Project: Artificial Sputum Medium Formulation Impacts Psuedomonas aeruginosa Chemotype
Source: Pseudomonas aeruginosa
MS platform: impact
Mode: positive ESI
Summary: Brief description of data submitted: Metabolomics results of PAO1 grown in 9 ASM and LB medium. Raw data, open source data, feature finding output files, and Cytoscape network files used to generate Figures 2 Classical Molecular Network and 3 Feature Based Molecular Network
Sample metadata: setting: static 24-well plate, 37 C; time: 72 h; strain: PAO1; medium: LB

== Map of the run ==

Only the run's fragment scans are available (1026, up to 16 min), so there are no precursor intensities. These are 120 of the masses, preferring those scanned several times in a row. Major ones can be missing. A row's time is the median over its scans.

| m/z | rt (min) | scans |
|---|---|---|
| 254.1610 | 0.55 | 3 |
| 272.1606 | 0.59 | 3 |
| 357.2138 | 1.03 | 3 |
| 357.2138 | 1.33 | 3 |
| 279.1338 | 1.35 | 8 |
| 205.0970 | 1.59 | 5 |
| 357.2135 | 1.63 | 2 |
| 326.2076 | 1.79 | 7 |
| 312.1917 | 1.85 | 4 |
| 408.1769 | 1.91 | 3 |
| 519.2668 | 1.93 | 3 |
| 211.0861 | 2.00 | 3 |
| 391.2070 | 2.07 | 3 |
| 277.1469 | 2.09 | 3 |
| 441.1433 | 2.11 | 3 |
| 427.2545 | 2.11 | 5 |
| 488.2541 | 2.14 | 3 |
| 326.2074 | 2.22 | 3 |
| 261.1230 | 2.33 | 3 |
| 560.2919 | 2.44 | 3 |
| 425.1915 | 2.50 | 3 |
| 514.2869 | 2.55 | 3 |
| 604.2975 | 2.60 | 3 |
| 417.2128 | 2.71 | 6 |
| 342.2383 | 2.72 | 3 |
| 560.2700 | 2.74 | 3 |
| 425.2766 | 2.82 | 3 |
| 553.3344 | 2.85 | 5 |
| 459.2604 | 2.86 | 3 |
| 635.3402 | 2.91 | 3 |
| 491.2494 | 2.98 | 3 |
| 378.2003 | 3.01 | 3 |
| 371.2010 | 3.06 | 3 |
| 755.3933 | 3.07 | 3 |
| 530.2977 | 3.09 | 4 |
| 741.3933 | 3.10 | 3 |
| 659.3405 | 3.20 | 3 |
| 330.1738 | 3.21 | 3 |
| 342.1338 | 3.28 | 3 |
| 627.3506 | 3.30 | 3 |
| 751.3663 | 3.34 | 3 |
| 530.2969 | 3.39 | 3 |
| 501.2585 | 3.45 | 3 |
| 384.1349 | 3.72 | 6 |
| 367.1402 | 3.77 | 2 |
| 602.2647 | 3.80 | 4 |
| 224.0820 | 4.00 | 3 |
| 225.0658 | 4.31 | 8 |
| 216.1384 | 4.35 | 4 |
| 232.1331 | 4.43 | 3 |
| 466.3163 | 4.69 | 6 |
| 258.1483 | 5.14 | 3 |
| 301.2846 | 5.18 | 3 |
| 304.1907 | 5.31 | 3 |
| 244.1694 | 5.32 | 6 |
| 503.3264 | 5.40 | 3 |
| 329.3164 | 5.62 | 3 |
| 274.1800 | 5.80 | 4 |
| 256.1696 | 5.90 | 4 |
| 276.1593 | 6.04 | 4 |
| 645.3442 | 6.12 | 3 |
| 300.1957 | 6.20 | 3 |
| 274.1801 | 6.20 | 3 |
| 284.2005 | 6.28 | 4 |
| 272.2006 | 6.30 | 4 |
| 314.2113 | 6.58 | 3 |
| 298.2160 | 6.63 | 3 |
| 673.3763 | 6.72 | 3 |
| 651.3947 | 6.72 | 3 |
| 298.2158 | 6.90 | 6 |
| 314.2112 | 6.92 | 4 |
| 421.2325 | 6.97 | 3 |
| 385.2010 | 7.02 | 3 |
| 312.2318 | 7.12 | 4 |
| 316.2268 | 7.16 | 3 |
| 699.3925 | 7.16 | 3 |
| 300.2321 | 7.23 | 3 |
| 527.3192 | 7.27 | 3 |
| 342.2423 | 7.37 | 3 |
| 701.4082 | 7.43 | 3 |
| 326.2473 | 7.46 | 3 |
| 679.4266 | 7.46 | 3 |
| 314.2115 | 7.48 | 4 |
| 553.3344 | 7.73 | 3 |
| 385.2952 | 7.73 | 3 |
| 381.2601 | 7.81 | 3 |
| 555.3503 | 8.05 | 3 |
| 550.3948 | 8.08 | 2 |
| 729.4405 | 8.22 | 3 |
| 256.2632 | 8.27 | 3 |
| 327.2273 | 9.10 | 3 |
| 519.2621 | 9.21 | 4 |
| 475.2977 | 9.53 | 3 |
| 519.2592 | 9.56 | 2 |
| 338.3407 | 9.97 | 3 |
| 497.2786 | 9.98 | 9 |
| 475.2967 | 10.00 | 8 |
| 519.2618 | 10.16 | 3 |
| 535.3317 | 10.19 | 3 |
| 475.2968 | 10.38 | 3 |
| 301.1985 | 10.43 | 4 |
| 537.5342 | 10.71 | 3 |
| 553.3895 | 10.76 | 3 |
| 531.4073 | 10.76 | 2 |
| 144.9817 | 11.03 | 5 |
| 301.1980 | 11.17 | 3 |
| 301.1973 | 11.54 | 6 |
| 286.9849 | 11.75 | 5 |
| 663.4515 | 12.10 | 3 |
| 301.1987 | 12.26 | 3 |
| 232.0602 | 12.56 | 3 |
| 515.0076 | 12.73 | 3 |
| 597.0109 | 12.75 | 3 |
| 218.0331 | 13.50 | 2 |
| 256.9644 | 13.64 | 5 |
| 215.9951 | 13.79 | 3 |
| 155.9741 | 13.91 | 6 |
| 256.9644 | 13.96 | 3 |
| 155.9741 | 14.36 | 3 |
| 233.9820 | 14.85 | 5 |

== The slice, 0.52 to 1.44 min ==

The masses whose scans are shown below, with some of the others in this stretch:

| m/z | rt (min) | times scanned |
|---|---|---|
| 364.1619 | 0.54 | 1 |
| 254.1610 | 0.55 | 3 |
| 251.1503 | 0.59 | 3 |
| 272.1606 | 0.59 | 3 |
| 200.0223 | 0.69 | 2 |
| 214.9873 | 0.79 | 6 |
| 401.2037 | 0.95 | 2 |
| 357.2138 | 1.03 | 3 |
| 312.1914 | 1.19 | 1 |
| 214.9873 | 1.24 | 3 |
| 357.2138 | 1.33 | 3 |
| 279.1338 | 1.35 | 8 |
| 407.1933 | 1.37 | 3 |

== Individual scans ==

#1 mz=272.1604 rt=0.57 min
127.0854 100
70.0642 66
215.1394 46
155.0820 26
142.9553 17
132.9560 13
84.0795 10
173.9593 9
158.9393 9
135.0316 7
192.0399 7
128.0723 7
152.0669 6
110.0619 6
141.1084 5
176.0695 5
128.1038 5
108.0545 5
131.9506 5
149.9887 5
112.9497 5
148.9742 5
Likely formula C12H21N3O4 ([M+H]+, ion C12H22N3O4+). A better scan would help confirm this. Estimated probability 0.77.
Annotated peaks: 70.0642 C4H8N+ | 108.0545 C5H6N3+ | 127.0854 C6H11N2O+ | 152.0669 C3H10N3O4+ | 155.0820 C7H11N2O2+ | 176.0695 C10H10NO2+ | 215.1394 C10H19N2O3+ (loss of C2H3NO)
Structure candidates for C12H21N3O4 [M+H]+, most likely first: Gly-Pro-Val, CC(C)C(NC(=O)C1CCCN1C(=O)CN)C(=O)O: 16% | CCOC(=O)C(C)NC(=O)C1CCCN1C(=O)CN (in silico): 4% | other: 80%

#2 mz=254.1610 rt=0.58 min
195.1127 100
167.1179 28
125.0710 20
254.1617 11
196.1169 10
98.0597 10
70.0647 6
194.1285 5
Tentatively Verpacamide A, NC(N)=NCCCC1NC(=O)C2CCCN2C1=O or a related isomer (C11H19N5O2, [M+H]+). Estimated probability 0.68. Class: Carboxylic acids and derivatives.
Annotated peaks: 70.0647 C4H8N+ | 98.0597 C5H8NO+ | 125.0710 C6H9N2O+ | 167.1179 C9H15N2O+ (loss of C2H5N3O) | 194.1285 C10H16N3O+ (loss of CH4N2O) | 195.1127 C10H15N2O2+ (loss of CH5N3) | 254.1617 C11H20N5O2+ (precursor)

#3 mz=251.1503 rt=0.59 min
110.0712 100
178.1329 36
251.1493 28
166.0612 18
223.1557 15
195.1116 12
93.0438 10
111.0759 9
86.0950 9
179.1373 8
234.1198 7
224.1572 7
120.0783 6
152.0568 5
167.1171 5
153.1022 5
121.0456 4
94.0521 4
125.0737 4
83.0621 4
Tentatively Cyclo(histidyl-leucyl), CC(C)CC1NC(=O)C(Cc2cnc[nH]2)NC1=O or a related isomer (C12H18N4O2, [M+H]+). Estimated probability 0.51. Class: Carboxylic acids and derivatives.
Annotated peaks: 93.0438 C5H5N2+ | 110.0712 C5H8N3+ | 153.1022 C8H13N2O+ (loss of C4H6N2O) | 166.0612 C7H8N3O2+ (loss of C5H11N) | 167.1171 C9H15N2O+ (loss of C3H4N2O) | 178.1329 C10H16N3+ (loss of C2H3NO2) | 195.1116 C10H15N2O2+ (loss of C2H4N2) | 223.1557 C11H19N4O+ (loss of CO) | 251.1493 C12H19N4O2+ (precursor)
Structure candidates for C12H18N4O2 [M+H]+, most likely first: Cyclo(histidyl-leucyl), CC(C)CC1NC(=O)C(Cc2cnc[nH]2)NC1=O: 43% | other: 57%

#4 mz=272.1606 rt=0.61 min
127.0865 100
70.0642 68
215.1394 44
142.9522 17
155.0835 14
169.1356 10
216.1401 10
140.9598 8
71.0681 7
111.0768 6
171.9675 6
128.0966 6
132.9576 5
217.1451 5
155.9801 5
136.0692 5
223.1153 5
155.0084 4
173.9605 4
Likely formula C12H21N3O4 ([M+H]+, ion C12H22N3O4+). A better scan would help confirm this. Estimated probability 0.77.
Annotated peaks: 70.0642 C4H8N+ | 127.0865 C6H11N2O+ | 215.1394 C10H19N2O3+ (loss of C2H3NO)
Structure candidates for C12H21N3O4 [M+H]+, most likely first: Gly-Pro-Val, CC(C)C(NC(=O)C1CCCN1C(=O)CN)C(=O)O: 16% | CCOC(=O)C(C)NC(=O)C1CCCN1C(=O)CN (in silico): 4% | other: 80%

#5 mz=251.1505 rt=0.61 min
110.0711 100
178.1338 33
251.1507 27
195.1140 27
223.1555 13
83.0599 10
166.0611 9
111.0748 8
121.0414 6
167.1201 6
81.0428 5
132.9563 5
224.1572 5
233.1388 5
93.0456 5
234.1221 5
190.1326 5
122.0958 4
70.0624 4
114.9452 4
Tentatively Cyclo(histidyl-leucyl), CC(C)CC1NC(=O)C(Cc2cnc[nH]2)NC1=O or a related isomer (C12H18N4O2, [M+H]+). Estimated probability 0.51. Class: Carboxylic acids and derivatives.
Annotated peaks: 83.0599 C4H7N2+ | 110.0711 C5H8N3+ | 122.0958 C8H12N+ | 166.0611 C7H8N3O2+ (loss of C5H11N) | 178.1338 C10H16N3+ (loss of C2H3NO2) | 190.1326 C11H16N3+ (loss of CH3NO2) | 223.1555 C11H19N4O+ (loss of CO) | 233.1388 C12H17N4O+ (loss of H2O) | 251.1507 C12H19N4O2+ (precursor)
Structure candidates for C12H18N4O2 [M+H]+, most likely first: Cyclo(histidyl-leucyl), CC(C)CC1NC(=O)C(Cc2cnc[nH]2)NC1=O: 43% | other: 57%

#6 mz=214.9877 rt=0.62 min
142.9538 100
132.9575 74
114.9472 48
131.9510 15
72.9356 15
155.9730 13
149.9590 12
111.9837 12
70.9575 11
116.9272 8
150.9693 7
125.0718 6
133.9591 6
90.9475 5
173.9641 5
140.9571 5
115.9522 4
Likely inorganic or metal-containing ion. Estimated probability 0.80.

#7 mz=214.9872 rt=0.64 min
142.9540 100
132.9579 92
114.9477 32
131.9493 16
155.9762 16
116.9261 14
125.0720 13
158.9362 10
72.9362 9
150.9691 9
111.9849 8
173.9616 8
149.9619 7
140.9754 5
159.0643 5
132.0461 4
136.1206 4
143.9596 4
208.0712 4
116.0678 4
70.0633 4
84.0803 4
Likely inorganic or metal-containing ion. Estimated probability 0.80.

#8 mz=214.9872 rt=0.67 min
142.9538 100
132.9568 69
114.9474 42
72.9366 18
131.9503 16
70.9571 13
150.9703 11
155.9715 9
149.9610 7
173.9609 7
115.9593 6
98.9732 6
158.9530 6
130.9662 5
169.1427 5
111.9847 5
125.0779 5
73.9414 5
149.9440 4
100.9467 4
Likely inorganic or metal-containing ion. Estimated probability 0.80.

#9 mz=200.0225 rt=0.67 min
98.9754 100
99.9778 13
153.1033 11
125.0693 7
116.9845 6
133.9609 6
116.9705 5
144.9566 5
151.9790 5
Likely inorganic or metal-containing ion. A better scan would help confirm this. Estimated probability 0.78.

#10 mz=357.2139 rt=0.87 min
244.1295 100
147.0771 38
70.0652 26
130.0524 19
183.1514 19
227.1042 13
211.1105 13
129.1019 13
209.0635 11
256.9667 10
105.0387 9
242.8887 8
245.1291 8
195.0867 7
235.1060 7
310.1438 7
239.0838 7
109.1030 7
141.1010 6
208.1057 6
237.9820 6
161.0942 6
Tentatively Ile-Pro-Gln, CCC(C)C(N)C(=O)N1CCCC1C(=O)NC(CCC(N)=O)C(=O)O or a related isomer (C16H28N4O5, [M+H]+). Estimated probability 0.52.
Annotated peaks: 70.0652 C4H8N+ | 129.1019 C6H13N2O+ | 130.0524 C8H6N2+• | 141.1010 C7H13N2O+ | 195.0867 C8H11N4O2+ | 227.1042 C13H13N3O+• | 244.1295 C10H18N3O4+
Structure candidates for C16H28N4O5 [M+H]+, most likely first: Ile-Pro-Gln, CCC(C)C(N)C(=O)N1CCCC1C(=O)NC(CCC(N)=O)C(=O)O: 38% | Leu-Pro-Gln, CC(C)CC(N)C(=O)N1CCCC1C(=O)NC(CCC(N)=O)C(=O)O: 20% | other: 42%

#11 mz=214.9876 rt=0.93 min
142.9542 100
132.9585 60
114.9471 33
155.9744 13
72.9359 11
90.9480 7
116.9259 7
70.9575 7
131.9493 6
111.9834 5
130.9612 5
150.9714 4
Likely inorganic or metal-containing ion. Estimated probability 0.80.

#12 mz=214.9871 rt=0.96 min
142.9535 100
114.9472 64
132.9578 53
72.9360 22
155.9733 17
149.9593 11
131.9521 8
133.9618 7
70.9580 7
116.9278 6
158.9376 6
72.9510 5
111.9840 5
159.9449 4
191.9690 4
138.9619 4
Likely inorganic or metal-containing ion. Estimated probability 0.80.

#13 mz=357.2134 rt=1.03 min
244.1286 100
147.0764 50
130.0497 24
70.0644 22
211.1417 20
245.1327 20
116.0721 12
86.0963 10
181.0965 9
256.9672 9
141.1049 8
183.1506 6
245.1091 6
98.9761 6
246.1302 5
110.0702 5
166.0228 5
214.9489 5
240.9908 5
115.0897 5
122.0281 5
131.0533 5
Ion formula probably C16H29N4O5+. A better scan would help confirm this. Estimated probability 0.70.
Annotated peaks: 70.0644 C4H8N+ | 86.0963 C5H12N+ | 110.0702 C5H8N3+ | 130.0497 C5H8NO3+ | 147.0764 C5H11N2O3+ | 181.0965 C9H13N2O2+ | 244.1286 C10H18N3O4+
Structure candidates for C16H28N4O5 [M+H]+, most likely first: Ile-Pro-Gln, CCC(C)C(N)C(=O)N1CCCC1C(=O)NC(CCC(N)=O)C(=O)O: 9% | Ile-Gln-Pro, CCC(C)C(N)C(=O)NC(CCC(N)=O)C(=O)N1CCCC1C(=O)O: 3% | other: 88%

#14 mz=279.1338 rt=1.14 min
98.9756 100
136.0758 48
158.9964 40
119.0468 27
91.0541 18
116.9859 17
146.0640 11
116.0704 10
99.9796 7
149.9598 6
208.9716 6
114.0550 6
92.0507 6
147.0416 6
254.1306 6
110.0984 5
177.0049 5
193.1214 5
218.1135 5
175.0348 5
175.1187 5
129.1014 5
Ion formula C14H19N2O4+; adduct and structure open. Some main peaks are unassigned, so the spectrum may be mixed.

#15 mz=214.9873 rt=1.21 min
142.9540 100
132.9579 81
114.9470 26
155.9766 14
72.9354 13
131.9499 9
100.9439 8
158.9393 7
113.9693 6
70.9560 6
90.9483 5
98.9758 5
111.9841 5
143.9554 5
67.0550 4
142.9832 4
Likely inorganic or metal-containing ion. Estimated probability 0.80.

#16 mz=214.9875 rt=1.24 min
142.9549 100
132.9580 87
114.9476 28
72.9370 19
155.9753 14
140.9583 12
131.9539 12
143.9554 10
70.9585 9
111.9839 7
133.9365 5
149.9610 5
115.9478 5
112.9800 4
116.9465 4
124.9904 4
Likely inorganic or metal-containing ion. Estimated probability 0.80.

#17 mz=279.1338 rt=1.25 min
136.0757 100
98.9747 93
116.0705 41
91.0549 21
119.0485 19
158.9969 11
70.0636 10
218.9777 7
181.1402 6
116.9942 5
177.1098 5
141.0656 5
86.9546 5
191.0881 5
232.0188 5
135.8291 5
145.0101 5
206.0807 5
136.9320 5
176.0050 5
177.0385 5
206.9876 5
Tentatively tyrosyl-proline, NC(Cc1ccc(O)cc1)C(=O)N1CCCC1C(=O)O or a related isomer (C14H18N2O4, [M+H]+). Estimated probability 0.67. Class: Carboxylic acids and derivatives.
Annotated peaks: 91.0549 C7H7+ | 116.0705 C5H10NO2+ | 119.0485 C8H7O+ | 136.0757 C8H10NO+ | 141.0656 C6H9N2O2+ | 206.0807 C11H12NO3+ (loss of C3H7NO)

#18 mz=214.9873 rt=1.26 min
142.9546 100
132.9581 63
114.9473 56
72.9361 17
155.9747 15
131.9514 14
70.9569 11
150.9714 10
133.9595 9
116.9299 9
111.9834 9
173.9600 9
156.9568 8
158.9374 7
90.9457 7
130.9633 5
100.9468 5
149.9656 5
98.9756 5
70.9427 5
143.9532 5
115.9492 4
Likely inorganic or metal-containing ion. Estimated probability 0.80.

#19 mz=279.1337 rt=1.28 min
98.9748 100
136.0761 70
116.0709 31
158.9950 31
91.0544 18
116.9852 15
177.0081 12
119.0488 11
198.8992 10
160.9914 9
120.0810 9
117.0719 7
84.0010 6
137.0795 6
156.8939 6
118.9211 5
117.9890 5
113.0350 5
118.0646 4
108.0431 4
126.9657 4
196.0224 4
Ion formula C14H19N2O4+; adduct and structure open. Some main peaks are unassigned, so the spectrum may be mixed.

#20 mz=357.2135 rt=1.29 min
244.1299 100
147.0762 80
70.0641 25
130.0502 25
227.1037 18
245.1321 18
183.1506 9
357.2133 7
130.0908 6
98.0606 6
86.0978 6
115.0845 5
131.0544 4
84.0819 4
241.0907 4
Likely formula C16H28N4O5 ([M+H]+, ion C16H29N4O5+). A better scan would help confirm this. Estimated probability 0.87.
Annotated peaks: 70.0641 C4H8N+ | 98.0606 C5H8NO+ | 130.0502 C5H8NO3+ | 147.0762 C5H11N2O3+ | 357.2133 C16H29N4O5+ (precursor)
Structure candidates for C16H28N4O5 [M+H]+, most likely first: Ile-Pro-Gln, CCC(C)C(N)C(=O)N1CCCC1C(=O)NC(CCC(N)=O)C(=O)O: 10% | Leu-Pro-Gln, CC(C)CC(N)C(=O)N1CCCC1C(=O)NC(CCC(N)=O)C(=O)O: 7% | other: 83%

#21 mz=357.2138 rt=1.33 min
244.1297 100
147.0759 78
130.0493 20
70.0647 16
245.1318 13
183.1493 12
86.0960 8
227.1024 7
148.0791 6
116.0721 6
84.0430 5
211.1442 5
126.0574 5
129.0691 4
Tentatively Ile-Pro-Gln, CCC(C)C(N)C(=O)N1CCCC1C(=O)NC(CCC(N)=O)C(=O)O or a related isomer (C16H28N4O5, [M+H]+). Estimated probability 0.53.
Annotated peaks: 70.0647 C4H8N+ | 86.0960 C5H12N+ | 129.0691 C10H9+ | 130.0493 C5H8NO3+ | 147.0759 C5H11N2O3+ | 183.1493 C10H19N2O+ | 211.1442 C11H19N2O2+ | 227.1024 C10H15N2O4+
Structure candidates for C16H28N4O5 [M+H]+, most likely first: Ile-Pro-Gln, CCC(C)C(N)C(=O)N1CCCC1C(=O)NC(CCC(N)=O)C(=O)O: 38% | Leu-Pro-Gln, CC(C)CC(N)C(=O)N1CCCC1C(=O)NC(CCC(N)=O)C(=O)O: 20% | other: 42%

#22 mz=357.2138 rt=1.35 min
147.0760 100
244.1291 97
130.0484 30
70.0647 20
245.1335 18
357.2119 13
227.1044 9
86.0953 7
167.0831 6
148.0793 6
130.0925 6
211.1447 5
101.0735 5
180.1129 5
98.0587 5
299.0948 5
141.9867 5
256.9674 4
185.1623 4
Tentatively Ile-Pro-Gln, CCC(C)C(N)C(=O)N1CCCC1C(=O)NC(CCC(N)=O)C(=O)O or a related isomer (C16H28N4O5, [M+H]+). Estimated probability 0.53.
Annotated peaks: 70.0647 C4H8N+ | 147.0760 C5H11N2O3+ | 180.1129 C9H14N3O+ | 244.1291 C10H18N3O4+ | 357.2119 C16H29N4O5+ (precursor)
Structure candidates for C16H28N4O5 [M+H]+, most likely first: Ile-Pro-Gln, CCC(C)C(N)C(=O)N1CCCC1C(=O)NC(CCC(N)=O)C(=O)O: 38% | Leu-Pro-Gln, CC(C)CC(N)C(=O)N1CCCC1C(=O)NC(CCC(N)=O)C(=O)O: 20% | other: 42%

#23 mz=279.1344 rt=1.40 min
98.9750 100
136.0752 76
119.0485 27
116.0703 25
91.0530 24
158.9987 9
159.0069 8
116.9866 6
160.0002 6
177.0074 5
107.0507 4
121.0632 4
Ion formula probably C14H19N2O4+. Estimated probability 0.88. Class: Carboxylic acids and derivatives. A better scan would help confirm this.
Annotated peaks: 116.0703 C5H10NO2+ | 119.0485 C8H7O+ | 136.0752 C8H10NO+

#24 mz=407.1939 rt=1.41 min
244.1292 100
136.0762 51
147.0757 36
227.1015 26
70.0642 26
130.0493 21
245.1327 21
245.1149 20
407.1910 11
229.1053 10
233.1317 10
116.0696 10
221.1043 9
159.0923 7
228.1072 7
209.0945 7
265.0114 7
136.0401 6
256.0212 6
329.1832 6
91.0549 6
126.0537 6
Fragments with one fitting formula: 147.0757 C5H11N2O3+, 130.0493 C5H8NO3+.

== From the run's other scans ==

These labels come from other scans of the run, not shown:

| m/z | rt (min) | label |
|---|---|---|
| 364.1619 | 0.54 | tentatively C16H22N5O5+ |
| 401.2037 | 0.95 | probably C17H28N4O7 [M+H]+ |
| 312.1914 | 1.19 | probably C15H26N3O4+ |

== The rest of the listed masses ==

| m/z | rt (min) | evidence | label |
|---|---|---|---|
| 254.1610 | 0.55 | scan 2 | tentatively Verpacamide A or an isomer, C11H19N5O2 [M+H]+ |
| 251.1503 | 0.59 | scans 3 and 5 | tentatively Cyclo(histidyl-leucyl) or an isomer, C12H18N4O2 [M+H]+ |
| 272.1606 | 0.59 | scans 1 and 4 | probably C12H21N3O4 [M+H]+ |
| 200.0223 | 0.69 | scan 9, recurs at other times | probably an inorganic or metal-containing ion (perhaps background, or a peak's tail) |
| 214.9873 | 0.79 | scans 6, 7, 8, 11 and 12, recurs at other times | probably an inorganic or metal-containing ion (perhaps background, or a peak's tail) |
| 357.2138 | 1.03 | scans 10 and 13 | tentatively Ile-Pro-Gln or an isomer, C16H28N4O5 [M+H]+ |
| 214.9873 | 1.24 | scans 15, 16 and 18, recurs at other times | probably an inorganic or metal-containing ion (perhaps background, or a peak's tail) |
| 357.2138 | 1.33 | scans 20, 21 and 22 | tentatively Ile-Pro-Gln or an isomer, C16H28N4O5 [M+H]+ |
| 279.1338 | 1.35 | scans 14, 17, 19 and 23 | tentatively tyrosyl-proline or an isomer, C14H18N2O4 [M+H]+ |
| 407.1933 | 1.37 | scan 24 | not assigned |